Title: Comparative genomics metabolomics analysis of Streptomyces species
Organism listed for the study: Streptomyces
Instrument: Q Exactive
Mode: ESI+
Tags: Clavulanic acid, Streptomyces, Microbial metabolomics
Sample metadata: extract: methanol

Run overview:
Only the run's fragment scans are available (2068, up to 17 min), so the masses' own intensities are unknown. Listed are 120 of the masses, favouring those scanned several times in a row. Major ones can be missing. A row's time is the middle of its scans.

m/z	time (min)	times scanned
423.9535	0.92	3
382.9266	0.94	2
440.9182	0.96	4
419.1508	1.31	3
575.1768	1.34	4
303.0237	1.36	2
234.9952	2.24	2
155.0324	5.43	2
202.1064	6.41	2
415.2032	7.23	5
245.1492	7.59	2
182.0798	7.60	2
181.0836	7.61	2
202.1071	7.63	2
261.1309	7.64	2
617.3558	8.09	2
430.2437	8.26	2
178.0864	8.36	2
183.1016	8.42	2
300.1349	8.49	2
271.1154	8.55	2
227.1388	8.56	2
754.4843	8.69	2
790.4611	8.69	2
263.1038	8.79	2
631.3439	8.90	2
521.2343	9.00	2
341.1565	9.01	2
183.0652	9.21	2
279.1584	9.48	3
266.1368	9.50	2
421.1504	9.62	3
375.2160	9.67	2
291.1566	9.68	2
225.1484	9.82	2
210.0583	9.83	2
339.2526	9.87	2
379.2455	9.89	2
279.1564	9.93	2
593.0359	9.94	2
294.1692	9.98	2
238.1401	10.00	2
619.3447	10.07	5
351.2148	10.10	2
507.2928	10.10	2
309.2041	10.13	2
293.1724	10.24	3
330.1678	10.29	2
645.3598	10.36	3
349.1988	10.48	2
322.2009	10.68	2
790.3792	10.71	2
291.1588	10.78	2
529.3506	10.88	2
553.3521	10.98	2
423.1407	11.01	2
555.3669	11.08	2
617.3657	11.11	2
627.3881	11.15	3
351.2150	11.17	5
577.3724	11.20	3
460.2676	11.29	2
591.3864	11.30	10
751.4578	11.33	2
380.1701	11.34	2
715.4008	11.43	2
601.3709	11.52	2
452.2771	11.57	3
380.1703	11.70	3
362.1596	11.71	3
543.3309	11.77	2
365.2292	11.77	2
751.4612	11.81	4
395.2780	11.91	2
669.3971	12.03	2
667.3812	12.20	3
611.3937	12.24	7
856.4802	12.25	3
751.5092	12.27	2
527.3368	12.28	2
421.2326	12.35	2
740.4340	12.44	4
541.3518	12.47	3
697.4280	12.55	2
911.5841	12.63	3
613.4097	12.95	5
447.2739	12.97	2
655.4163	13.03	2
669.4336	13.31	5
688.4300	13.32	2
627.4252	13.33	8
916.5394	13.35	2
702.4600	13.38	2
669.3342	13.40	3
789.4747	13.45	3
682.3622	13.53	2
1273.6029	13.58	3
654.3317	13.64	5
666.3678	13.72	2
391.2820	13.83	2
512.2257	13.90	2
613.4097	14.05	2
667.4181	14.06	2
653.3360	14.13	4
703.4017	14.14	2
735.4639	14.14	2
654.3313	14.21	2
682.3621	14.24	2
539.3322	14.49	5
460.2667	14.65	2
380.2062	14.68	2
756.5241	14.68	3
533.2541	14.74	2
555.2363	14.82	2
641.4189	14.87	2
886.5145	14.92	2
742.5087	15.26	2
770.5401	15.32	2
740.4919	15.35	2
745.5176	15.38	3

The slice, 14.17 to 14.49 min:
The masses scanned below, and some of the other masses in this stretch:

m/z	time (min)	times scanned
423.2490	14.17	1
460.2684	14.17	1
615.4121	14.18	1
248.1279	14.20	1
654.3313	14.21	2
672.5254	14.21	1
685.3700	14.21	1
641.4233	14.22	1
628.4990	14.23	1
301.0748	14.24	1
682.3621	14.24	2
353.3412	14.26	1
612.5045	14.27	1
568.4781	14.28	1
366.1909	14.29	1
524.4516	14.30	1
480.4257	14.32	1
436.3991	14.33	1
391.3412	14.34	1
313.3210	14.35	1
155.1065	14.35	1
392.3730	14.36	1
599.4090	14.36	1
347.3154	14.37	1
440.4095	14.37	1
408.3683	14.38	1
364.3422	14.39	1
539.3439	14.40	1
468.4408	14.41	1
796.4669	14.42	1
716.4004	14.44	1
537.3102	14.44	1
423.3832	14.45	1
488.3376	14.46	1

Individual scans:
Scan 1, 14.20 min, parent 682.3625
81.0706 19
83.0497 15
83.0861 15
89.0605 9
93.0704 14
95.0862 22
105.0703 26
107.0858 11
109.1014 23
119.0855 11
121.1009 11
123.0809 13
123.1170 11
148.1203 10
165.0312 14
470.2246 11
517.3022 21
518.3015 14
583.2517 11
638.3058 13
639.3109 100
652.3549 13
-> Precursor loses CH2O to 652.3549. Small ions: 123.1170 C9H15+, 123.0809 C8H11O+, 119.0855 C9H11+, 109.1014 C8H13+, 107.0858 C8H11+, 105.0703 C8H9+, 95.0862 C7H11+, 93.0704 C7H9+, 83.0861 C6H11+, 83.0497 C5H7O+.

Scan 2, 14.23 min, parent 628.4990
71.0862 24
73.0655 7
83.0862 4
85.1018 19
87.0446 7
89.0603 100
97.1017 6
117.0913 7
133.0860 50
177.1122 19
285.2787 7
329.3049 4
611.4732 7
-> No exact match. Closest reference: Polidocanol, CCCCCCCCCCCCOCCOCCOCCOCCOCCOCCOCCOCCOCCO ([M+NH4]+ 600.4681), shifted by +28.0313 (+C2H4). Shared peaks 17, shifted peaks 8. Ion C32H70NO10+, neutral C32H66O10. Likely change: C2H4 more (chain two carbons longer, or two methyls).
Annotated peaks:
71.0862: C5H11+
73.0655: C4H9O+
83.0862: C6H11+
85.1018: C6H13+
87.0446: C4H7O2+
89.0603: C4H9O2+
97.1017: C7H13+
117.0913: C6H13O2+
133.0860: C6H13O3+
177.1122: C8H17O4+
285.2787: C18H37O2+
611.4732: C32H67O10+ (NH3 lost)

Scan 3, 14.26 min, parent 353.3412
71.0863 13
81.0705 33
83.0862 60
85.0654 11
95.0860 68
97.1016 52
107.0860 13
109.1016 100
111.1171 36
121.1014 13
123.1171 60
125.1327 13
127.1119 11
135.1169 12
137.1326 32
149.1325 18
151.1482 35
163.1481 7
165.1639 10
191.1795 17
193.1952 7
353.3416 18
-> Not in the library, but it fragments like FA 22:1 offset by +14.0157 = +CH2. 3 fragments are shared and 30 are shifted. That gives C23H44O2 ([M+H]+). Suggests one more CH2 (methylated form or homolog). The formula is firmer than the structure.
Annotated peaks:
71.0863: C5H11+
81.0705: C6H9+
83.0862: C6H11+
85.0654: C5H9O+
95.0860: C7H11+
97.1016: C7H13+
107.0860: C8H11+
109.1016: C8H13+
111.1171: C8H15+
121.1014: C9H13+
123.1171: C9H15+
125.1327: C9H17+
127.1119: C8H15O+
135.1169: C10H15+
137.1326: C10H17+
149.1325: C11H17+
151.1482: C11H19+
163.1481: C12H19+
165.1639: C12H21+ (C11H24O2 lost)
191.1795: C14H23+
353.3416: C23H45O2+ (precursor)

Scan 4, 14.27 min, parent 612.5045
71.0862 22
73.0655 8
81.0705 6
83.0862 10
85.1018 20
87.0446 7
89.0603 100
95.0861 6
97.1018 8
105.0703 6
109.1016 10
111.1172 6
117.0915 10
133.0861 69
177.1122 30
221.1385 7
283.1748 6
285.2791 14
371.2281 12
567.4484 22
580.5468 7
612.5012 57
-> Precursor loses C2H7N to 567.4484. Small ions: 133.0861 C6H13O3+, 117.0915 C6H13O2+, 111.1172 C8H15+, 109.1016 C8H13+, 105.0703 C8H9+, 97.1018 C7H13+, 95.0861 C7H11+, 89.0603 C4H9O2+, 87.0446 C4H7O2+, 85.1018 C6H13+, 83.0862 C6H11+, 81.0705 C6H9+, 71.0862 C5H11+. Commonly read as 133.0861 (polyethylene glycol unit), 89.0603 (polyethylene glycol unit), though other structures fit.

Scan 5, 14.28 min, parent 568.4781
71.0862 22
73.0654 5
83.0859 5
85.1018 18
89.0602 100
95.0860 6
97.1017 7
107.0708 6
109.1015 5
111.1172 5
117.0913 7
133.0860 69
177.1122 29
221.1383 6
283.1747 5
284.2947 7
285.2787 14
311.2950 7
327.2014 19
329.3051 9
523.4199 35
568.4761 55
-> Small ions: 133.0860 C6H13O3+, 117.0913 C6H13O2+, 109.1015 C8H13+, 107.0708 C4H11O3+, 97.1017 C7H13+, 95.0860 C7H11+, 89.0602 C4H9O2+, 85.1018 C6H13+, 73.0654 C4H9O+. Commonly read as 133.0860 (polyethylene glycol unit), 89.0602 (polyethylene glycol unit), though other structures fit.

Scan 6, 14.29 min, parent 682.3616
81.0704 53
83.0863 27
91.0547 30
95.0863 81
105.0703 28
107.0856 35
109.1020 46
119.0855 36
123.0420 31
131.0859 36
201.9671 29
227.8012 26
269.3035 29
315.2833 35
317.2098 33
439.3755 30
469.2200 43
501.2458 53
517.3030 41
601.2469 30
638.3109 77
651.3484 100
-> Tentative composition C35H56NO10S+.

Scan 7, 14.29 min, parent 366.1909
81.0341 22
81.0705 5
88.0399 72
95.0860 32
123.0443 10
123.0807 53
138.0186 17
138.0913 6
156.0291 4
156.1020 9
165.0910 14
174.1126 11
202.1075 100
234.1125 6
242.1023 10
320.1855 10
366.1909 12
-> Tentatively Harzianic acid, CCCC=CC=CC(O)=C1C(=O)C(CC(O)(C(=O)O)C(C)C)N(C)C1=O (C19H27NO6, [M+H]+).
Annotated peaks:
81.0341: C5H5O+
81.0705: C6H9+
88.0399: C3H6NO2+
95.0860: C7H11+
123.0443: C7H7O2+
123.0807: C8H11O+
138.0186: C6H4NO3+
138.0913: C8H12NO+
156.0291: C6H6NO4+
156.1020: C8H14NO2+
165.0910: C10H13O2+
174.1126: C8H16NO3+ (C11H12O3 lost)
202.1075: C9H16NO4+ (C10H12O2 lost)
234.1125: C13H16NO3+ (C6H12O3 lost)
242.1023: C11H16NO5+ (C8H12O lost)
366.1909: C19H28NO6+ (precursor)
Possible structures for C19H27NO6 [M+H]+ (probability):
Harzianic acid, CCCC=CC=CC(O)=C1C(=O)C(CC(O)(C(=O)O)C(C)C)N(C)C1=O: 54%
not listed: 46%

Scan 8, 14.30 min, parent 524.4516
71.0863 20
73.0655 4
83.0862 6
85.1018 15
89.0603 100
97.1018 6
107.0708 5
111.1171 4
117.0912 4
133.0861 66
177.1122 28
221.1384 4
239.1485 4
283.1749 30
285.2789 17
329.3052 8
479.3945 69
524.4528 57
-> Ion C28H62NO7+, likely [M+NH4]+ of C28H58O7; structure open.
Annotated peaks:
71.0863: C5H11+
73.0655: C4H9O+
83.0862: C6H11+
85.1018: C6H13+
97.1018: C7H13+
107.0708: C4H11O3+
111.1171: C8H15+
117.0912: C6H13O2+
285.2789: C18H37O2+
479.3945: C26H55O7+ (C2H7N lost)
524.4528: C28H62NO7+ (precursor)
Possible structures for C28H58O7 [M+NH4]+ (probability):
CCCCCCCCCCCCCCCCOCCOCCOCCOCCOCCOCCO: 50%
not listed: 50%

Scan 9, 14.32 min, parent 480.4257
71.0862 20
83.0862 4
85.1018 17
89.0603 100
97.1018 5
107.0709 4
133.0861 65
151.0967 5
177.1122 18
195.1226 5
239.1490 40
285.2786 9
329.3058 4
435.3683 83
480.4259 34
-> [M+NH4]+ of C26H54O6; a weak lead is 2-[2-[2-[2-(2-hexadecoxyethoxy)ethoxy]ethoxy]ethoxy]ethanol, CCCCCCCCCCCCCCCCOCCOCCOCCOCCOCCO or something close to it.
Annotated peaks:
71.0862: C5H11+
83.0862: C6H11+
85.1018: C6H13+
97.1018: C7H13+
107.0709: C4H11O3+
151.0967: C6H15O4+
195.1226: C8H19O5+
239.1490: C10H23O6+
435.3683: C24H51O6+ (C2H7N lost)
480.4259: C26H58NO6+ (precursor)

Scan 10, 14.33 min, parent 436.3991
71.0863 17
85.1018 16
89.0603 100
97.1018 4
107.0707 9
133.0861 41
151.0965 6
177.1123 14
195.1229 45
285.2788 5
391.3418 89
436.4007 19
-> [M+NH4]+ of C24H50O5; a weak lead is 2-[2-[2-(2-hexadecoxyethoxy)ethoxy]ethoxy]ethanol, CCCCCCCCCCCCCCCCOCCOCCOCCOCCO or something close to it. Class: Organooxygen compounds.
Annotated peaks:
71.0863: C5H11+
85.1018: C6H13+
97.1018: C7H13+
107.0707: C4H11O3+
151.0965: C6H15O4+
195.1229: C8H19O5+
391.3418: C22H47O5+ (C2H7N lost)
436.4007: C24H54NO5+ (precursor)

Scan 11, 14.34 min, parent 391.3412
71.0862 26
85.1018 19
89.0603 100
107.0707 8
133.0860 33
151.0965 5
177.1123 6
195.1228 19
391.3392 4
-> The ion is C22H47O5+. Class: Organooxygen compounds.
Annotated peaks:
71.0862: C5H11+
85.1018: C6H13+
107.0707: C4H11O3+
151.0965: C6H15O4+
195.1228: C8H19O5+ (C14H28 lost)
391.3392: C22H47O5+ (precursor)

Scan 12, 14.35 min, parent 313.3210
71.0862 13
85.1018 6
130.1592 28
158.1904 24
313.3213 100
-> [M+H]+ of C19H40N2O; a weak lead is 1-decyl-3-octylurea, CCCCCCCCCCNC(=O)NCCCCCCCC or something close to it. Class: Organic carbonic acids and derivatives.
Annotated peaks:
71.0862: C5H11+
85.1018: C6H13+
130.1592: C8H20N+ (C11H21NO lost)
158.1904: C10H24N+ (C9H17NO lost)
313.3213: C19H41N2O+ (precursor)

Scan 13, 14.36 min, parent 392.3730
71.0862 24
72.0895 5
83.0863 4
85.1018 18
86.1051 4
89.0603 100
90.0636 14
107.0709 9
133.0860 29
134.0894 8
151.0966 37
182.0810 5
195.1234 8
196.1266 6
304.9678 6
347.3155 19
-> Ion C22H50NO4+, likely [M+NH4]+ of C22H46O4; structure open. Class: Organooxygen compounds.
Annotated peaks:
71.0862: C5H11+
83.0863: C6H11+
85.1018: C6H13+
107.0709: C4H11O3+
151.0966: C6H15O4+
Possible structures for C22H46O4 [M+NH4]+ (probability):
2-[2-(2-hexadecoxyethoxy)ethoxy]ethanol, CCCCCCCCCCCCCCCCOCCOCCOCCO: 50%
not listed: 50%

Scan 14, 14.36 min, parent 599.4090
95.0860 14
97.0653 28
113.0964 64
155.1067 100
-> Tentative composition C40H55O4+.
Annotated peaks:
95.0860: C7H11+
97.0653: C6H9O+
113.0964: C7H13O+
155.1067: C9H15O2+

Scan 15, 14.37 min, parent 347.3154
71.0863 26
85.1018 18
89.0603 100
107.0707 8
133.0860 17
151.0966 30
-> The ion is C20H43O4+. Class: Organooxygen compounds.
Annotated peaks:
71.0863: C5H11+
85.1018: C6H13+
107.0707: C4H11O3+
151.0966: C6H15O4+ (C14H28 lost)

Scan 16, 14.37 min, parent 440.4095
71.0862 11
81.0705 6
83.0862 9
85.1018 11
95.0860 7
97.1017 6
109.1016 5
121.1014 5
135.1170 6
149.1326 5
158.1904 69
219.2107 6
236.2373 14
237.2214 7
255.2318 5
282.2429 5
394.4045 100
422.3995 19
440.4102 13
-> Ion C27H54NO3+, likely [M+H]+ of C27H53NO3; structure open. Class: Fatty Acyls.
Annotated peaks:
71.0862: C5H11+
81.0705: C6H9+
83.0862: C6H11+
85.1018: C6H13+
95.0860: C7H11+
97.1017: C7H13+
109.1016: C8H13+
121.1014: C9H13+
135.1170: C10H15+
149.1326: C11H17+
158.1904: C10H24N+
219.2107: C16H27+
236.2373: C16H30N+
237.2214: C16H29O+
255.2318: C16H31O2+ (C11H23NO lost)
282.2429: C17H32NO2+ (C10H22O lost)
394.4045: C26H52NO+ (CH2O2 lost)
422.3995: C27H52NO2+ (H2O lost)
440.4102: C27H54NO3+ (precursor)

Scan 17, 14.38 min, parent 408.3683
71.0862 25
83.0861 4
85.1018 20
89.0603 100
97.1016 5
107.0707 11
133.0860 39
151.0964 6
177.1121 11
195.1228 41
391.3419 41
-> [M+NH4]+ of C22H46O5; a weak lead is 2-[2-[2-(2-tetradecoxyethoxy)ethoxy]ethoxy]ethanol, CCCCCCCCCCCCCCOCCOCCOCCOCCO or something close to it. Class: Organooxygen compounds.
Annotated peaks:
71.0862: C5H11+
83.0861: C6H11+
85.1018: C6H13+
97.1016: C7H13+
107.0707: C4H11O3+
151.0964: C6H15O4+
195.1228: C8H19O5+
391.3419: C22H47O5+ (NH3 lost)

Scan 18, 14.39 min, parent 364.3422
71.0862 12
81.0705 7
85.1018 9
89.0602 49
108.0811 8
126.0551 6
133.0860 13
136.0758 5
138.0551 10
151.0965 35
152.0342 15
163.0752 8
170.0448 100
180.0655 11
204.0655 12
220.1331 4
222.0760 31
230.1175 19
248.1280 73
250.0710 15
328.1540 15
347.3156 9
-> The ion is C20H46NO4+.

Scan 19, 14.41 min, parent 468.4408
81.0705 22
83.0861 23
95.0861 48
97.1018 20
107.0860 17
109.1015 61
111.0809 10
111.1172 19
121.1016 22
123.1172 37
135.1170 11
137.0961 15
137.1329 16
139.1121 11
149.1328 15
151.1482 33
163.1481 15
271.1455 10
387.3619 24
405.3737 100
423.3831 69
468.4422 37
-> The ion is C29H58NO3+.
Annotated peaks:
81.0705: C6H9+
83.0861: C6H11+
95.0861: C7H11+
97.1018: C7H13+
107.0860: C8H11+
109.1015: C8H13+
111.0809: C7H11O+
111.1172: C8H15+
121.1016: C9H13+
123.1172: C9H15+
135.1170: C10H15+
137.0961: C9H13O+
137.1329: C10H17+
139.1121: C9H15O+
149.1328: C11H17+
151.1482: C11H19+
163.1481: C12H19+
405.3737: C27H49O2+
468.4422: C29H58NO3+ (precursor)

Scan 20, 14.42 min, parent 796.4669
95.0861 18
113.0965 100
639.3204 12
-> Small ions: 113.0965 C7H13O+, 95.0861 C7H11+.

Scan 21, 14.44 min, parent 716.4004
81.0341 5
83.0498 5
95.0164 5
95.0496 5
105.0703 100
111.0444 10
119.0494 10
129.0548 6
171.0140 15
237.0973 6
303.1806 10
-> Formula candidates: C39H58NO11+, score 0.66. If C39H58NO11+: fragments: 303.1806 C15H27O6+, 237.0973 C9H17O7+, 129.0548 C6H9O3+, 119.0494 C8H7O+, 111.0444 C6H7O2+, 105.0703 C8H9+, 95.0496 C6H7O+, 83.0498 C5H7O+, 81.0341 C5H5O+.

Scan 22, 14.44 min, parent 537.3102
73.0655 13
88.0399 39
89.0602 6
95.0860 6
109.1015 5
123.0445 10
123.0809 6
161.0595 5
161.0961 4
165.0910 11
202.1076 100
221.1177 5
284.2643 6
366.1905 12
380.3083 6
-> Formula candidates: C27H45N4O5S+, score 0.20. Small ions: 123.0809 C8H11O+, 123.0445 C7H7O2+, 95.0860 C7H11+, 89.0602 C4H9O2+, 88.0399 C3H6NO2+, 73.0655 C4H9O+.

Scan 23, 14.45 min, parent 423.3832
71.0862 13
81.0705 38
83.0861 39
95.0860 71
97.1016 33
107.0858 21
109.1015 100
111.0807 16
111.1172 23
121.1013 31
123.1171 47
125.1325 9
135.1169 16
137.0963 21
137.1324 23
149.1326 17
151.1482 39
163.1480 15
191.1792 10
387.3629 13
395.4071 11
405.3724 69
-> Ion C27H51O3+, likely [M+H]+ of C27H50O3; structure open.
Annotated peaks:
71.0862: C5H11+
81.0705: C6H9+
83.0861: C6H11+
95.0860: C7H11+
97.1016: C7H13+
107.0858: C8H11+
109.1015: C8H13+
111.0807: C7H11O+
111.1172: C8H15+
121.1013: C9H13+
123.1171: C9H15+
125.1325: C9H17+
135.1169: C10H15+
137.0963: C9H13O+
137.1324: C10H17+
149.1326: C11H17+
151.1482: C11H19+
163.1480: C12H19+
191.1792: C14H23+
387.3629: C27H47O+ (2 H2O lost)

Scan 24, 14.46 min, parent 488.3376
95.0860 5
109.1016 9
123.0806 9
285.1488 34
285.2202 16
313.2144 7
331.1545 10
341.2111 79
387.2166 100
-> Small ions: 123.0806 C8H11O+, 109.1016 C8H13+, 95.0860 C7H11+.

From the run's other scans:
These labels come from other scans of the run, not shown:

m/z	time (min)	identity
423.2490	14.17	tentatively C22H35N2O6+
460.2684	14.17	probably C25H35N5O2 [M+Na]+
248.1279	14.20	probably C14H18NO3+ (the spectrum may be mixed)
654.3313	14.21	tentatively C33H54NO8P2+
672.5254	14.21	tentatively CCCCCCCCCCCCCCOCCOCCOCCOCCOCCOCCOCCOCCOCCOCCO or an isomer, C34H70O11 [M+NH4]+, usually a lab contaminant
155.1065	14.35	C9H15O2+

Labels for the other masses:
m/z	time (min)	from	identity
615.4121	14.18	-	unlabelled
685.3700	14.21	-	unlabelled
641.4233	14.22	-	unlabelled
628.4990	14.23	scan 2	probably C32H66O10 [M+NH4]+, in a PEG-type series, so probably a contaminant
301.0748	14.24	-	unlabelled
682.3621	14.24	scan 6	tentatively C35H56NO10S+
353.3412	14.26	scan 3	probably C23H44O2 [M+H]+
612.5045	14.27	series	probably a PEG-type polymer or detergent, in a series 44.026 Da apart in neutral mass
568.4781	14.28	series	probably a PEG-type polymer or detergent, in a series 44.026 Da apart in neutral mass
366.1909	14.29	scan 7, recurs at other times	tentatively Harzianic acid, C19H27NO6 [M+H]+ (perhaps background, or a peak's tail)
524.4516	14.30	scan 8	probably C28H58O7 [M+NH4]+, in a PEG-type series, so probably a contaminant
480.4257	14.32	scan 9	tentatively 2-[2-[2-[2-(2-hexadecoxyethoxy)ethoxy]ethoxy]ethoxy]ethanol or an isomer, C26H54O6 [M+NH4]+, usually a lab contaminant
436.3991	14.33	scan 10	tentatively 2-[2-[2-(2-hexadecoxyethoxy)ethoxy]ethoxy]ethanol or an isomer, C24H50O5 [M+NH4]+, usually a lab contaminant
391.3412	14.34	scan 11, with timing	probably [M+H]+ of the molecule that gives 408.3683 (C22H46O5), usually a lab contaminant
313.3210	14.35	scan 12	tentatively 1-decyl-3-octylurea or an isomer, C19H40N2O [M+H]+, usually a lab contaminant
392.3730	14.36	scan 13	probably C22H46O4 [M+NH4]+, in a PEG-type series, so probably a contaminant
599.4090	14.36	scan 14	tentatively C40H55O4+
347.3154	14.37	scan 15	C20H43O4+
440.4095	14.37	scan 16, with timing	probably [M+NH4]+ of the molecule that gives 423.3832 (C27H50O3)
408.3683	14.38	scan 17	tentatively 2-[2-[2-(2-tetradecoxyethoxy)ethoxy]ethoxy]ethanol or an isomer, C22H46O5 [M+NH4]+, usually a lab contaminant
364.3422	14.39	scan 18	probably C20H46NO4+, in a PEG-type series, so probably a contaminant
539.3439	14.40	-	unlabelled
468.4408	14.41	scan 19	C29H58NO3+
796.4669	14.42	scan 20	unlabelled
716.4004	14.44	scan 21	unlabelled
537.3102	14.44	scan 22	unlabelled
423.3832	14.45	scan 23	probably C27H50O3 [M+H]+
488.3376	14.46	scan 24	unlabelled

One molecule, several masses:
- At 14.38 min, 2 masses probably come from one molecule, tentatively 2-[2-[2-(2-tetradecoxyethoxy)ethoxy]ethoxy]ethanol or an isomer (C22H46O5), usually a lab contaminant: 408.3683 [M+NH4]+ and 391.3412 [M+H]+.
- At 14.45 min, 2 masses probably come from one molecule, C27H50O3: 423.3832 [M+H]+ and 440.4095 [M+NH4]+.